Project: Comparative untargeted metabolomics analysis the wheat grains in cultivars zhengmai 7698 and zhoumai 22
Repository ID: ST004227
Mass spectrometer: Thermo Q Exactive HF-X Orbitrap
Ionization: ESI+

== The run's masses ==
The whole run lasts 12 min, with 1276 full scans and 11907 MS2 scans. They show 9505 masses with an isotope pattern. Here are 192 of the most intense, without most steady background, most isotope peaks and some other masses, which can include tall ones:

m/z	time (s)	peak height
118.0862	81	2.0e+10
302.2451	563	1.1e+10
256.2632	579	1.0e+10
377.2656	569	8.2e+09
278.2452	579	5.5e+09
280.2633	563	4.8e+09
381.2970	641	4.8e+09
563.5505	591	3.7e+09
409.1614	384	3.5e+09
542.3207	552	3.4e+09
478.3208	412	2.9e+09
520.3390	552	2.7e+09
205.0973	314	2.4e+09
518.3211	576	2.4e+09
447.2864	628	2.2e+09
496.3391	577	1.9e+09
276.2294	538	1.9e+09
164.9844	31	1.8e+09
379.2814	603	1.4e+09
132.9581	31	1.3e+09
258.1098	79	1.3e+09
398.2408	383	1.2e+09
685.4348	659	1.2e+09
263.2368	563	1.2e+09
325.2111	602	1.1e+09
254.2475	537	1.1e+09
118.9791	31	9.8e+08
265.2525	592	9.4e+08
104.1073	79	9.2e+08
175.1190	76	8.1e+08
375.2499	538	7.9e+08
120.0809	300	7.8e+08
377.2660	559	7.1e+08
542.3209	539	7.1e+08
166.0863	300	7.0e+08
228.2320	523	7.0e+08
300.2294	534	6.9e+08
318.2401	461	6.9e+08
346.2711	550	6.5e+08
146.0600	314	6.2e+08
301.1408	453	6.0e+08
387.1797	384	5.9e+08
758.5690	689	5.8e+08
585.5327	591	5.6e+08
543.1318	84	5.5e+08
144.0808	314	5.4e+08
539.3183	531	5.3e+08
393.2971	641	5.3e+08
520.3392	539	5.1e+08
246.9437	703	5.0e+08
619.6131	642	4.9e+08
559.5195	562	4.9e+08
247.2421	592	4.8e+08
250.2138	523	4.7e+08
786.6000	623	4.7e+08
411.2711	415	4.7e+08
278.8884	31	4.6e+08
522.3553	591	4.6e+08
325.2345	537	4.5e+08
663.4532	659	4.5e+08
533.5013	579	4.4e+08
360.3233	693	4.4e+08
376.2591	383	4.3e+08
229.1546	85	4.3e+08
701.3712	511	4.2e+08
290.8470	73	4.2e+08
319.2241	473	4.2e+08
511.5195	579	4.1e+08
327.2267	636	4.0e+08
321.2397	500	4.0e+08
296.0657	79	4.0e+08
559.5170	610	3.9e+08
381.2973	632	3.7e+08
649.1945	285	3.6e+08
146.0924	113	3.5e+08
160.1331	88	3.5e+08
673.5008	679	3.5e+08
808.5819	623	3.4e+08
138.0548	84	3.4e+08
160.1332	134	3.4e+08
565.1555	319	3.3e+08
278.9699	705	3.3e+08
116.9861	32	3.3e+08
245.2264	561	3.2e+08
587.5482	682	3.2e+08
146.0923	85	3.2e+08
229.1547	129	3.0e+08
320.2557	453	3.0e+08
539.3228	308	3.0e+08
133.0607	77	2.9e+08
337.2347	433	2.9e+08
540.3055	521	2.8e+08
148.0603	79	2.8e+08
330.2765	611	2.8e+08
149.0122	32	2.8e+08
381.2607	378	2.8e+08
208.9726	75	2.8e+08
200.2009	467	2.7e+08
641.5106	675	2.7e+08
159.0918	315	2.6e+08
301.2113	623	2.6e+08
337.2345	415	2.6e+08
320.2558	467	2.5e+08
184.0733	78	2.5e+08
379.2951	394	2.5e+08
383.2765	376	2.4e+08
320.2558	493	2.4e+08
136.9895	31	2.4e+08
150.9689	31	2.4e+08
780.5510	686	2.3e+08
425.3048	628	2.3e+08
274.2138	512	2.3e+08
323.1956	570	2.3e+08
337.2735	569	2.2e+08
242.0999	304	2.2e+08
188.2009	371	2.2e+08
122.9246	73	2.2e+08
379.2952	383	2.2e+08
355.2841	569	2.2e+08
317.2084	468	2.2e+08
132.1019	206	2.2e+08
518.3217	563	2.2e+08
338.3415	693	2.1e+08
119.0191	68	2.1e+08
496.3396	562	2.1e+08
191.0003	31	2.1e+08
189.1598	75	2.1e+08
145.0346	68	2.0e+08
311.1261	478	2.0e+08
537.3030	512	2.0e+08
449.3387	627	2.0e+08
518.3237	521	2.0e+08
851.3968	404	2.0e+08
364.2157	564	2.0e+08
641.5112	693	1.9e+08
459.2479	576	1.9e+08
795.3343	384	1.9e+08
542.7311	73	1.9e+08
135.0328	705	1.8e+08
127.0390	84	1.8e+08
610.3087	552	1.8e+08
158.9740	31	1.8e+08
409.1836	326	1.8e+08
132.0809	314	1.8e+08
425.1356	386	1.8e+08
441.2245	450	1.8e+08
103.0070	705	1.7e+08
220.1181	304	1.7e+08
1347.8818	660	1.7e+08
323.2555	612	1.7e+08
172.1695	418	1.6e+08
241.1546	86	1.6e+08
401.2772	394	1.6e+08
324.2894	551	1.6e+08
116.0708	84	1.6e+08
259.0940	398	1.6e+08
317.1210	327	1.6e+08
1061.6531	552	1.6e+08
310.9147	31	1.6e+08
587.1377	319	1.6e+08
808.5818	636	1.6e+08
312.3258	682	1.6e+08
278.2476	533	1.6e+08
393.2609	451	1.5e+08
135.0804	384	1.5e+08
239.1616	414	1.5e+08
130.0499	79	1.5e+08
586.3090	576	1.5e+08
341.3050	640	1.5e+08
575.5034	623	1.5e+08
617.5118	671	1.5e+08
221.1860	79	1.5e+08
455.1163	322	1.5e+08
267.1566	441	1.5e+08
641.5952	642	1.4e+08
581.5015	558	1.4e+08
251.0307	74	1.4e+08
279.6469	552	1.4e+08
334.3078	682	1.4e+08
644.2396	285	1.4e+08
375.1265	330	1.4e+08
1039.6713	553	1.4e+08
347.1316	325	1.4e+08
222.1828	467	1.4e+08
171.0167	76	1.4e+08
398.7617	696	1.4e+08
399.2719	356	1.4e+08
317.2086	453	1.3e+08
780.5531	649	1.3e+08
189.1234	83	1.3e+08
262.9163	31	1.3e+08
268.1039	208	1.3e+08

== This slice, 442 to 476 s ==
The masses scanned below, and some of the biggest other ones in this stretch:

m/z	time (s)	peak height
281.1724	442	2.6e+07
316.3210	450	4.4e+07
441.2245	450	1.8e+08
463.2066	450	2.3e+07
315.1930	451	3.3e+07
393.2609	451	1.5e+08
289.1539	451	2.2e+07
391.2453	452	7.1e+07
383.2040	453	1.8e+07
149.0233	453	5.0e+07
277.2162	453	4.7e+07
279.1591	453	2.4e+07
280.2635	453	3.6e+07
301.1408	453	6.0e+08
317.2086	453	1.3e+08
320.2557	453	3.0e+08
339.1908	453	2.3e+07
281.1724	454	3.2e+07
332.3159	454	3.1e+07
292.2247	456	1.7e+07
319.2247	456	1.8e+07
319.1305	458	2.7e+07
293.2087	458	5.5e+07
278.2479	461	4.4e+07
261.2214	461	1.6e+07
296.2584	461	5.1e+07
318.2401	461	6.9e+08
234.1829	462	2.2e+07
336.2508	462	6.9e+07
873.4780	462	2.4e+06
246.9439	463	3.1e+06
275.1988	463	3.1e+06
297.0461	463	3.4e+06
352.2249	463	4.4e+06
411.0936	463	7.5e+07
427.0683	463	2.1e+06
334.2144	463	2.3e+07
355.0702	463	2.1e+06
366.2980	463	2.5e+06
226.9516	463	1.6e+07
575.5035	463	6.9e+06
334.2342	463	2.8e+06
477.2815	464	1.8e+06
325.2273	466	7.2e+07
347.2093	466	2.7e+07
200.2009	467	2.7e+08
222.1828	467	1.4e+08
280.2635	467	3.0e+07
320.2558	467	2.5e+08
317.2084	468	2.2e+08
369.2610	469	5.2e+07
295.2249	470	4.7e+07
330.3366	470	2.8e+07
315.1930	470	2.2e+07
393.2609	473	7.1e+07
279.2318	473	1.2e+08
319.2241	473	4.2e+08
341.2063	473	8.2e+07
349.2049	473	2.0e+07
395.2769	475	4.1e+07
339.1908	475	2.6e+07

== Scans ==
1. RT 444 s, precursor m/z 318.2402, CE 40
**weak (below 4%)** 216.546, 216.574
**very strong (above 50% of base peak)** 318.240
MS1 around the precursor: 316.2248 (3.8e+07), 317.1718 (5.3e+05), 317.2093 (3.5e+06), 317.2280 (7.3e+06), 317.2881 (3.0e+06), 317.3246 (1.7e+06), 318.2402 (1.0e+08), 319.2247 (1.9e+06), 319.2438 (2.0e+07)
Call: Ion formula probably C18H33NNaO2+. Another ion of the same compound would help confirm this.

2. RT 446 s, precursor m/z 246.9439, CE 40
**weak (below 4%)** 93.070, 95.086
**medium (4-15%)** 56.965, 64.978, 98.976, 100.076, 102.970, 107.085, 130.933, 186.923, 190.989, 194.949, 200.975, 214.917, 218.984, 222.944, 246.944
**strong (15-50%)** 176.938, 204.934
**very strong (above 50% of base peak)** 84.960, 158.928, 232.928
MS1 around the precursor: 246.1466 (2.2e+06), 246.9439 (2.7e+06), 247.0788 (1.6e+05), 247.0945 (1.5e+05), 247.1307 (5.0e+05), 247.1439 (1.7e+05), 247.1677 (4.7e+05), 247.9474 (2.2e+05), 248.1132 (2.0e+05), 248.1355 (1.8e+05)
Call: Likely inorganic or metal-containing ion. Estimated probability 0.80.

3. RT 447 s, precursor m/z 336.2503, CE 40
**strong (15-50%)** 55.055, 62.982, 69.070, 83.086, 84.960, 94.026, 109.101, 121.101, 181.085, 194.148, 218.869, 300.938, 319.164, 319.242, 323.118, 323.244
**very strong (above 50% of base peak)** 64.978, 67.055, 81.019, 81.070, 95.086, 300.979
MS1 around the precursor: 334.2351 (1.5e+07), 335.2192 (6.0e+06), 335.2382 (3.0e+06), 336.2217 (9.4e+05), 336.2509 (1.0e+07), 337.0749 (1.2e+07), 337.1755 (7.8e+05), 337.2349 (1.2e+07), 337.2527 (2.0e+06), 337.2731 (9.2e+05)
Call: Ion formula probably C18H35NNaO3+. Another ion of the same compound would help confirm this. Estimated probability 0.67.
Peak assignments: 55.055 C4H7+; 67.055 C5H7+; 69.070 C5H9+; 81.070 C6H9+; 83.086 C6H11+; 94.026 C3H5NNaO+; 95.086 C7H11+; 109.101 C8H13+; 121.101 C9H13+; 181.085 C8H14NaO3+

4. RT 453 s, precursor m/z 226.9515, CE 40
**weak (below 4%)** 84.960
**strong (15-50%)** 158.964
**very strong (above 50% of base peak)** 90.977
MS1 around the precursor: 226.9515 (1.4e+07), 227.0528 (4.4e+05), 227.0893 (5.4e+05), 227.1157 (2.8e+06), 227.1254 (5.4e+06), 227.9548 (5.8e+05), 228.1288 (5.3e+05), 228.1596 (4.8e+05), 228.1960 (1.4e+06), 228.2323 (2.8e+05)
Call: Likely salt cluster ion. This scan alone may not settle the call. Estimated probability 0.95.

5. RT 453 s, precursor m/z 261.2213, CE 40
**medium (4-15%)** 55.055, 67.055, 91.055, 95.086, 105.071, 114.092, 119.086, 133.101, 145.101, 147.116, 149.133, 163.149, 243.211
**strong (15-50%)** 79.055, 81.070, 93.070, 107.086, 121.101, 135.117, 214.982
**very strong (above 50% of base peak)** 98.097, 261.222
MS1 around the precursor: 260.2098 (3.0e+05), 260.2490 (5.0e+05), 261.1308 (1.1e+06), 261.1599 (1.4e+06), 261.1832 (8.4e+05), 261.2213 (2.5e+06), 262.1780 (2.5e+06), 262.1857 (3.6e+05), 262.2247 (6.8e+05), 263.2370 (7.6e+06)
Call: The ion is C18H29O+. Estimated probability 1.00. The spectrum may be mixed.
Peak assignments: 55.055 C4H7+; 67.055 C5H7+; 79.055 C6H7+; 81.070 C6H9+; 91.055 C7H7+; 93.070 C7H9+; 95.086 C7H11+; 105.071 C8H9+; 107.086 C8H11+; 119.086 C9H11+; 121.101 C9H13+; 133.101 C10H13+; 135.117 C10H15+; 145.101 C11H13+; 149.133 C11H17+; 163.149 C12H19+ (loss of C6H10O); 243.211 C18H27+ (loss of H2O); 261.222 C18H29O+ (precursor)

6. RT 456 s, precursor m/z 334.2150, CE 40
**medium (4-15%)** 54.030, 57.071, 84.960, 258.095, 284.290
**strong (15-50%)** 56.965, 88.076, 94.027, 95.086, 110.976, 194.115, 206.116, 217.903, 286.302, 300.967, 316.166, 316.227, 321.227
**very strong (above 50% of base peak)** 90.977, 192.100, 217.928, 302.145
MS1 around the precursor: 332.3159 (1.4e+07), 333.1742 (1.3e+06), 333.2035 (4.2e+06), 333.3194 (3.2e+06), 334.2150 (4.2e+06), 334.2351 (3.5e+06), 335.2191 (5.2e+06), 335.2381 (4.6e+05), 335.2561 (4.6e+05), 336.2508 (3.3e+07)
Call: Elutes with scan 1, and the two masses fit one molecule, C18H33NO2, as [M+Na]+ there and [M+K]+ here. Going by this scan only: Low-mass fragments fit 95.086 C7H11+, 88.076 C4H10NO+, 57.071 C4H9+. No confident formula. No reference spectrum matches. The spectrum may be mixed.

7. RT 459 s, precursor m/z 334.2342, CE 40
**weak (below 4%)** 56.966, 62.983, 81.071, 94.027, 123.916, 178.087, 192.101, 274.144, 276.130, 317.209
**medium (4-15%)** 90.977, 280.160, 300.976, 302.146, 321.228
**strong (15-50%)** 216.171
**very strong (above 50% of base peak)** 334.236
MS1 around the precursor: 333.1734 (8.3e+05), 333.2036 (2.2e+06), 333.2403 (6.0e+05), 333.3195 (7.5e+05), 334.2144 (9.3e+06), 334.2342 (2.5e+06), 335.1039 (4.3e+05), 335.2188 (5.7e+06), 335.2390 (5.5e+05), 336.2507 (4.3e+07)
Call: Low-mass fragments fit 81.071 C6H9+. No confident formula. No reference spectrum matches. The spectrum may be mixed.

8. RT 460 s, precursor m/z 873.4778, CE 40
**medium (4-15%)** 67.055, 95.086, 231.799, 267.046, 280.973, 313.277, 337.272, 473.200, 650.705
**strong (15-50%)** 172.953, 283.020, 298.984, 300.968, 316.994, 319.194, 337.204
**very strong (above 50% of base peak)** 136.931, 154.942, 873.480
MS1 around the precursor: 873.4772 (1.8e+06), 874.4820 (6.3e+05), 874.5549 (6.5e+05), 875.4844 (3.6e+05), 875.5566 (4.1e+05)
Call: Low-mass fragments fit 95.086 C7H11+, 67.055 C5H7+. No confident formula. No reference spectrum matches.

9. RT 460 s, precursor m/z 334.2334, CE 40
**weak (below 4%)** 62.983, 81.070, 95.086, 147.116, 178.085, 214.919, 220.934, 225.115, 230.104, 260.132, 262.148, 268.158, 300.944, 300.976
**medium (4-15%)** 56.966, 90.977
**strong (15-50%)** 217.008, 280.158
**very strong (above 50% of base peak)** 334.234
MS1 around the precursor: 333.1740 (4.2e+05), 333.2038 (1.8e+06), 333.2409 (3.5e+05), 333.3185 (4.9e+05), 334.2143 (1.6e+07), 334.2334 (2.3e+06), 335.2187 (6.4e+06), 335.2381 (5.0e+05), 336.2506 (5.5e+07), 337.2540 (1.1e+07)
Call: Low-mass fragments fit 95.086 C7H11+, 81.070 C6H9+. No confident formula. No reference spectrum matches. The spectrum may be mixed.

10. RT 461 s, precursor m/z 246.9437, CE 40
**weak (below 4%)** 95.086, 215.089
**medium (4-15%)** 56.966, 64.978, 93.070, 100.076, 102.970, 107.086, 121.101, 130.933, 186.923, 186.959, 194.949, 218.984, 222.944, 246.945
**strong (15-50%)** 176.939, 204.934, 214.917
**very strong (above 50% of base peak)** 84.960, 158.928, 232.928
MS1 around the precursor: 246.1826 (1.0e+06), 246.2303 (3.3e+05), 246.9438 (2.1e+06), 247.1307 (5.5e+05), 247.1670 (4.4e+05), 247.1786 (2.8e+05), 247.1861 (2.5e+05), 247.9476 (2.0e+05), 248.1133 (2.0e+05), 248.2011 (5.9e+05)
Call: Likely inorganic or metal-containing ion. Estimated probability 0.80.

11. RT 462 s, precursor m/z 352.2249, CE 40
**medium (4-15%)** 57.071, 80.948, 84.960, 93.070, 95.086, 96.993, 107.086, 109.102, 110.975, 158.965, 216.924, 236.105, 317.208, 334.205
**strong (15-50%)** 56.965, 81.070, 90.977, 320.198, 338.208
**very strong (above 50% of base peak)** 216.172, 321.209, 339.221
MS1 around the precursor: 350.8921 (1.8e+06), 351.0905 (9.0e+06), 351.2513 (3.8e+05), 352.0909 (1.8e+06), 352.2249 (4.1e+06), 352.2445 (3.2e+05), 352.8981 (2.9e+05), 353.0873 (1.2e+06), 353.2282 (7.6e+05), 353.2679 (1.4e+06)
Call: Low-mass fragments fit 109.102 C8H13+, 107.086 C8H11+, 95.086 C7H11+, 93.070 C7H9+, 81.070 C6H9+, 57.071 C4H9+. No confident formula. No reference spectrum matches.

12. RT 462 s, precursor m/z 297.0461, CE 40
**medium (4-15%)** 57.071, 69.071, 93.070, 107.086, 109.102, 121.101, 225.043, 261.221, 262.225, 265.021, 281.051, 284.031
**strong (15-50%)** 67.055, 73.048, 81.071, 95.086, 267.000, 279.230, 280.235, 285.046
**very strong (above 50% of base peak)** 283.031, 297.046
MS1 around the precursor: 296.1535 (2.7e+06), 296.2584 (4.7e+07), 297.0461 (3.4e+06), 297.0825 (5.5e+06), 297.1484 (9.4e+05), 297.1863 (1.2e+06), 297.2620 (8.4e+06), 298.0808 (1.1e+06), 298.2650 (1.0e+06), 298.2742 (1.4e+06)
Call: Ranked ion formulas (unconfirmed): C10H17O6S2+ 0.64; C13H14ClN2O2S+ 0.09. If right, neutral C10H16O6S2, [M+H]+. Under C10H17O6S2+: assigned ions: 283.031 C9H15O6S2+, 267.000 C8H11O6S2+, 265.021 C9H13O5S2+, 225.043 C7H13O6S+, 121.101 C9H13+, 109.102 C8H13+, 107.086 C8H11+, 95.086 C7H11+, 93.070 C7H9+, 81.071 C6H9+, 69.071 C5H9+, 67.055 C5H7+, 57.071 C4H9+. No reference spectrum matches. The spectrum may be mixed.

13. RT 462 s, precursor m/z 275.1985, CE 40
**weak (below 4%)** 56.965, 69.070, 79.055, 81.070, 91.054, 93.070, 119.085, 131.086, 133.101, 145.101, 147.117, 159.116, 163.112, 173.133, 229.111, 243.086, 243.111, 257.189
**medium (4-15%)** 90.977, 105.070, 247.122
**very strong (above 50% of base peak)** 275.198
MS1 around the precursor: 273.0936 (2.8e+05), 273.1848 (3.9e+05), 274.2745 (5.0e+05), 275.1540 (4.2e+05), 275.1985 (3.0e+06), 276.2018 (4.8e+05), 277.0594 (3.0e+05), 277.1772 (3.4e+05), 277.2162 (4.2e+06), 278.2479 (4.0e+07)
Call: Neutral losses: H2O to 257.189. Low-mass fragments fit 147.117 C11H15+, 145.101 C11H13+, 119.085 C9H11+, 93.070 C7H9+, 81.070 C6H9+, 79.055 C6H7+, 69.070 C5H9+. No confident formula. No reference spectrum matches.

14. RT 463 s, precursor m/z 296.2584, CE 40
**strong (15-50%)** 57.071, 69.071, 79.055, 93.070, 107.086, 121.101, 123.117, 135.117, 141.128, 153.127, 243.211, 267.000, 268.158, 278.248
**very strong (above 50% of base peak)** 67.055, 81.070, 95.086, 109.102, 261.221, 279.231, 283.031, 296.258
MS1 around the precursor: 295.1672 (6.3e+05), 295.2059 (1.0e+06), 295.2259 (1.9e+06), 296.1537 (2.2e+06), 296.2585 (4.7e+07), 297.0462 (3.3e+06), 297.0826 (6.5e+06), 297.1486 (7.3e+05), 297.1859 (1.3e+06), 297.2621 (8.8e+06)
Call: This mass peaks at the same time as that of scan 1, and together they fit one molecule, C18H33NO2, as [M+Na]+ there and [M+H]+ here. The ion is then C18H34NO2+.
Peak assignments: 57.071 C4H9+; 67.055 C5H7+; 69.071 C5H9+; 79.055 C6H7+; 81.070 C6H9+; 93.070 C7H9+; 95.086 C7H11+; 107.086 C8H11+; 109.102 C8H13+; 121.101 C9H13+; 123.117 C9H15+; 135.117 C10H15+; 141.128 C9H17O+; 153.127 C10H17O+; 243.211 C18H27+ (loss of 2 H2O + NH3); 261.221 C18H29O+ (loss of H2O + NH3); 278.248 C18H32NO+ (loss of H2O); 296.258 C18H34NO2+ (precursor)

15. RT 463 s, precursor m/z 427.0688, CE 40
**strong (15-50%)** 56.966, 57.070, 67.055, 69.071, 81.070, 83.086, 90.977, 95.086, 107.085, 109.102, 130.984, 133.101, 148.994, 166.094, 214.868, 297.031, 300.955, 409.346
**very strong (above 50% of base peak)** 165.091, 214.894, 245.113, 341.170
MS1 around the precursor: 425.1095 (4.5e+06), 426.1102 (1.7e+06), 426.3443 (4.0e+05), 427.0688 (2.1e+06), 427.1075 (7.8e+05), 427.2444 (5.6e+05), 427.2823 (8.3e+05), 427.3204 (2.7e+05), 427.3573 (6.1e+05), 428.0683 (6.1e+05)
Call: Low-mass fragments fit 133.101 C10H13+, 109.102 C8H13+, 107.085 C8H11+, 95.086 C7H11+, 83.086 C6H11+, 81.070 C6H9+, 69.071 C5H9+, 67.055 C5H7+, 57.070 C4H9+. No confident formula. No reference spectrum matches. The spectrum may be mixed.

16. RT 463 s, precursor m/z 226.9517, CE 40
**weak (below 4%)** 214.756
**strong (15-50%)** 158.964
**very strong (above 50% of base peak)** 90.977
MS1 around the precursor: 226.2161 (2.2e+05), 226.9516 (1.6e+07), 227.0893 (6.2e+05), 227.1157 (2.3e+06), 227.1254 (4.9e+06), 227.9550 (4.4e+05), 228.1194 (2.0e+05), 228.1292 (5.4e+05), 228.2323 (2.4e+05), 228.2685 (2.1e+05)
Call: Likely salt cluster ion. This scan alone may not settle the call. Estimated probability 0.95.

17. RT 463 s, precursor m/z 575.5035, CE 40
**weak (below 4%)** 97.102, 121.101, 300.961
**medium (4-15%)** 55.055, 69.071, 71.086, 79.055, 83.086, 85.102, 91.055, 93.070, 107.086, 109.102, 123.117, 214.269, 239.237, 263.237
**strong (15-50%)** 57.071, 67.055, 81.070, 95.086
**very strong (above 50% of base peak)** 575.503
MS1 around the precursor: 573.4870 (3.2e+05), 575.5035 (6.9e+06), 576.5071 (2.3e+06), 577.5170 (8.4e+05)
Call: Ion C37H67O4+, likely [M+H-H2O]+ of C37H68O5; structure open. Estimated probability 0.94. Class: Glycerolipids.
Peak assignments: 55.055 C4H7+; 57.071 C4H9+; 67.055 C5H7+; 69.071 C5H9+; 71.086 C5H11+; 79.055 C6H7+; 81.070 C6H9+; 83.086 C6H11+; 85.102 C6H13+; 91.055 C7H7+; 93.070 C7H9+; 95.086 C7H11+; 97.102 C7H13+; 107.086 C8H11+; 109.102 C8H13+; 121.101 C9H13+; 123.117 C9H15+; 239.237 C16H31O+; 263.237 C18H31O+; 575.503 C37H67O4+ (precursor)

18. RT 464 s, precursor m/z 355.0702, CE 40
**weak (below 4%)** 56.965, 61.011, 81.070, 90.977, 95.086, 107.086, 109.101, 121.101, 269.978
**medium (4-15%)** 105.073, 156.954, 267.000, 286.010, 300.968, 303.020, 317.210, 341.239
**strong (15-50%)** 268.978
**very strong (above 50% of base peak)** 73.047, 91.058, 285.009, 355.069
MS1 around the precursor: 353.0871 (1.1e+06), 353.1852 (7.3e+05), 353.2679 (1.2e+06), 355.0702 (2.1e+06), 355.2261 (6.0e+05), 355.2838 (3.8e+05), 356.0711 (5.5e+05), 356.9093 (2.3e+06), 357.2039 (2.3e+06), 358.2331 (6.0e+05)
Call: Likely siloxane background ion. Estimated probability 0.95.

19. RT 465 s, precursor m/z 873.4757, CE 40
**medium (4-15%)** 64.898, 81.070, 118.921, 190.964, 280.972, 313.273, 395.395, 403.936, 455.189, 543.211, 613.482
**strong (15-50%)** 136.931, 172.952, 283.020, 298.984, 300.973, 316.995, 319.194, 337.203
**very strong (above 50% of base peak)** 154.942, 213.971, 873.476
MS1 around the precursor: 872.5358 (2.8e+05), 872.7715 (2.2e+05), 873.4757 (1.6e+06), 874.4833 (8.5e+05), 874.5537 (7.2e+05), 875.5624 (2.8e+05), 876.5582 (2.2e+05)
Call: Low-mass fragments fit 81.070 C6H9+. No confident formula. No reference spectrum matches.

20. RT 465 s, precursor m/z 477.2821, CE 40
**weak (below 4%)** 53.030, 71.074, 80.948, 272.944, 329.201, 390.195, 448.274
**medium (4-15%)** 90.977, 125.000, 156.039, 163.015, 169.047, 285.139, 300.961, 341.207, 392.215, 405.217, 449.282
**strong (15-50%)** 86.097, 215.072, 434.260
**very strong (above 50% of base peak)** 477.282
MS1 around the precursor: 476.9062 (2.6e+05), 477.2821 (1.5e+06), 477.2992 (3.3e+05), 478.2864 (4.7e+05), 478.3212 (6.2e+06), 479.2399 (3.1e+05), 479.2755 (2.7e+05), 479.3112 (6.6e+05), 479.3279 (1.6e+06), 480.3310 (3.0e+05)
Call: Low-mass fragments fit 86.097 C5H12N+. Commonly read as 86.097 (leucine or isoleucine immonium), though other structures fit. No confident formula. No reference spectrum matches.

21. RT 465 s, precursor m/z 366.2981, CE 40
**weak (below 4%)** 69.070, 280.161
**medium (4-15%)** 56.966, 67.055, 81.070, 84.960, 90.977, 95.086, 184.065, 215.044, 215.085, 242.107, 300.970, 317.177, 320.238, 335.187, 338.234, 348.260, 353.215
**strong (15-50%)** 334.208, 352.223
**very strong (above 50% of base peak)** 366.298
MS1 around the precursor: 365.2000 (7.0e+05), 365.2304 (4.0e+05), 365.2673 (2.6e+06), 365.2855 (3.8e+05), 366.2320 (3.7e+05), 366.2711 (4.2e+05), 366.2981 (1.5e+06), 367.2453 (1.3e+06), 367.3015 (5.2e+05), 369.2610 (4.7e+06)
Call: Low-mass fragments fit 95.086 C7H11+, 81.070 C6H9+, 69.070 C5H9+, 67.055 C5H7+. No confident formula. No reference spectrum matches.

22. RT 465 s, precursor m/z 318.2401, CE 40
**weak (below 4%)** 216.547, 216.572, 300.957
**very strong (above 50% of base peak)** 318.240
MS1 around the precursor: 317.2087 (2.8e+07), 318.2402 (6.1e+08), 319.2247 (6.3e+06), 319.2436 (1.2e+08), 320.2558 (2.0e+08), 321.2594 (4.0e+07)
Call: The ion is C18H33NNaO2+. Another ion of the same compound would help confirm this.

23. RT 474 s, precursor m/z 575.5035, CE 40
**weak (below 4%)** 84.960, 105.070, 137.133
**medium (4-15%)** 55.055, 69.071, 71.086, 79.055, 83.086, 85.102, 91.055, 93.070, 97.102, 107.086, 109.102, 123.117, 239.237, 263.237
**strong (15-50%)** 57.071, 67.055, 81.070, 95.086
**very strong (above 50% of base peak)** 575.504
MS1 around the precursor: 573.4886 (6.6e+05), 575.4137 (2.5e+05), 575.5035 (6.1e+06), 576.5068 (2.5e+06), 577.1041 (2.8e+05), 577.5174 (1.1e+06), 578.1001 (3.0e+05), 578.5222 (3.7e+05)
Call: Ion C37H67O4+, likely [M+H-H2O]+ of C37H68O5; structure open. Estimated probability 0.94. Class: Glycerolipids.
Peak assignments: 55.055 C4H7+; 57.071 C4H9+; 67.055 C5H7+; 69.071 C5H9+; 71.086 C5H11+; 79.055 C6H7+; 81.070 C6H9+; 83.086 C6H11+; 85.102 C6H13+; 91.055 C7H7+; 93.070 C7H9+; 95.086 C7H11+; 97.102 C7H13+; 105.070 C8H9+; 107.086 C8H11+; 109.102 C8H13+; 123.117 C9H15+; 137.133 C10H17+; 239.237 C16H31O+; 263.237 C18H31O+; 575.504 C37H67O4+ (precursor)

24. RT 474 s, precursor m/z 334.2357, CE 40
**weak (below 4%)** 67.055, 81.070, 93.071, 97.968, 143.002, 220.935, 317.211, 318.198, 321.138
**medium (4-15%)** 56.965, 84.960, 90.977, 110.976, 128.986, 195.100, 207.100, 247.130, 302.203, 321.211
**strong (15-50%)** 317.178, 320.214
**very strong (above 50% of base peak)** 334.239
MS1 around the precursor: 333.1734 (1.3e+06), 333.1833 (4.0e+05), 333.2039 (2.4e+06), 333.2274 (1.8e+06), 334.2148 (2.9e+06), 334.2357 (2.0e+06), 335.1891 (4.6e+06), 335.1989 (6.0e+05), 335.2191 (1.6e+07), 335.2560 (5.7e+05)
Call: Low-mass fragments fit 93.071 C7H9+, 81.070 C6H9+, 67.055 C5H7+. No confident formula. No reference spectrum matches. The spectrum may be mixed.

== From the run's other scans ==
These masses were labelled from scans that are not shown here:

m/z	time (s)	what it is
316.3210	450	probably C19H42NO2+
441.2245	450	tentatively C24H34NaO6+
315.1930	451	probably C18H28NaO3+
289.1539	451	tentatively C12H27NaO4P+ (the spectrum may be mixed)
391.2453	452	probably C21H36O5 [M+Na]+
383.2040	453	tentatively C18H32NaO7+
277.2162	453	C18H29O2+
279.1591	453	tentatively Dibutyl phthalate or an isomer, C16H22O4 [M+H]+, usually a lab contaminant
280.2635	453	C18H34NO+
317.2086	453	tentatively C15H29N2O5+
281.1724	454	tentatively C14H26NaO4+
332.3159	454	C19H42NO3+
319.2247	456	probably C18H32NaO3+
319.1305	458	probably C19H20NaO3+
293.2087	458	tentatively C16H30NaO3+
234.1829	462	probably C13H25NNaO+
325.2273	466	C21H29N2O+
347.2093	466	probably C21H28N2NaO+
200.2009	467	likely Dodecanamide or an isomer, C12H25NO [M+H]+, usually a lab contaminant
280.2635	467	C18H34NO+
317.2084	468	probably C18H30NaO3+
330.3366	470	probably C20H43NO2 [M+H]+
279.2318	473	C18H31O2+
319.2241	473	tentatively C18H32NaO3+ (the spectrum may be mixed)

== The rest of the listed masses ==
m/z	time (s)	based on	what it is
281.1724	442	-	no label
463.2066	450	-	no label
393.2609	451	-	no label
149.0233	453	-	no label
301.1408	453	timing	probably [M+Na]+ of the molecule that gives 279.1591 (tentatively Dibutyl phthalate or an isomer), usually a lab contaminant
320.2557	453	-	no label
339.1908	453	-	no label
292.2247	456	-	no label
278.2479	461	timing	probably [M+H-H2O]+ of the molecule that gives 296.2584 (C18H33NO2)
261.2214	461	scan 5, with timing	C18H29O+, probably an in-source fragment of the molecule that gives 296.2584 (C18H33NO2)
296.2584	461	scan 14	C18H34NO2+, which with 318.2401, 334.2144, 278.2479 and 261.2214 fits [M+H]+ of C18H33NO2
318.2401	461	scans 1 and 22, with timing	probably [M+Na]+ of the molecule that gives 296.2584 (C18H33NO2)
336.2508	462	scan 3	tentatively C18H35NNaO3+
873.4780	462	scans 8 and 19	no label
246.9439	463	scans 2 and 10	probably an inorganic or metal-containing ion
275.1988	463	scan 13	no label
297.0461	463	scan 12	no label
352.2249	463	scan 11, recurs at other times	no label (perhaps background, or a peak's tail)
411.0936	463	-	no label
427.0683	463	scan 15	no label
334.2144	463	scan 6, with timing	probably [M+K]+ of the molecule that gives 296.2584 (C18H33NO2)
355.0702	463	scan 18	probably a siloxane background ion
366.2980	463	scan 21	no label
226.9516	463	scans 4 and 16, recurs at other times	probably a salt cluster ion (perhaps background, or a peak's tail)
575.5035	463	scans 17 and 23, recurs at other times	probably C37H68O5 [M+H-H2O]+ (perhaps background, or a peak's tail)
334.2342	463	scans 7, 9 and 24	no label
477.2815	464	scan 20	no label
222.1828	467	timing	probably [M+Na]+ of the molecule that gives 200.2009 (likely Dodecanamide or an isomer), usually a lab contaminant
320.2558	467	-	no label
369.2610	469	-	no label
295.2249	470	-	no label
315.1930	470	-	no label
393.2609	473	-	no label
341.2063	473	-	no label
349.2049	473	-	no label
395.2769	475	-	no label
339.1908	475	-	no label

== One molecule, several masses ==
- At 453 s, 2 masses probably come from one molecule, tentatively Dibutyl phthalate or an isomer (C16H22O4), usually a lab contaminant: 279.1591 [M+H]+ and 301.1408 [M+Na]+.
- At 461 s, 5 masses probably come from one molecule, C18H33NO2: 296.2584 [M+H]+, 318.2401 [M+Na]+, 334.2144 [M+K]+, 278.2479 [M+H-H2O]+ and 261.2214 fragment.
- At 467 s, 2 masses probably come from one molecule, likely Dodecanamide or an isomer (C12H25NO), usually a lab contaminant: 200.2009 [M+H]+ and 222.1828 [M+Na]+.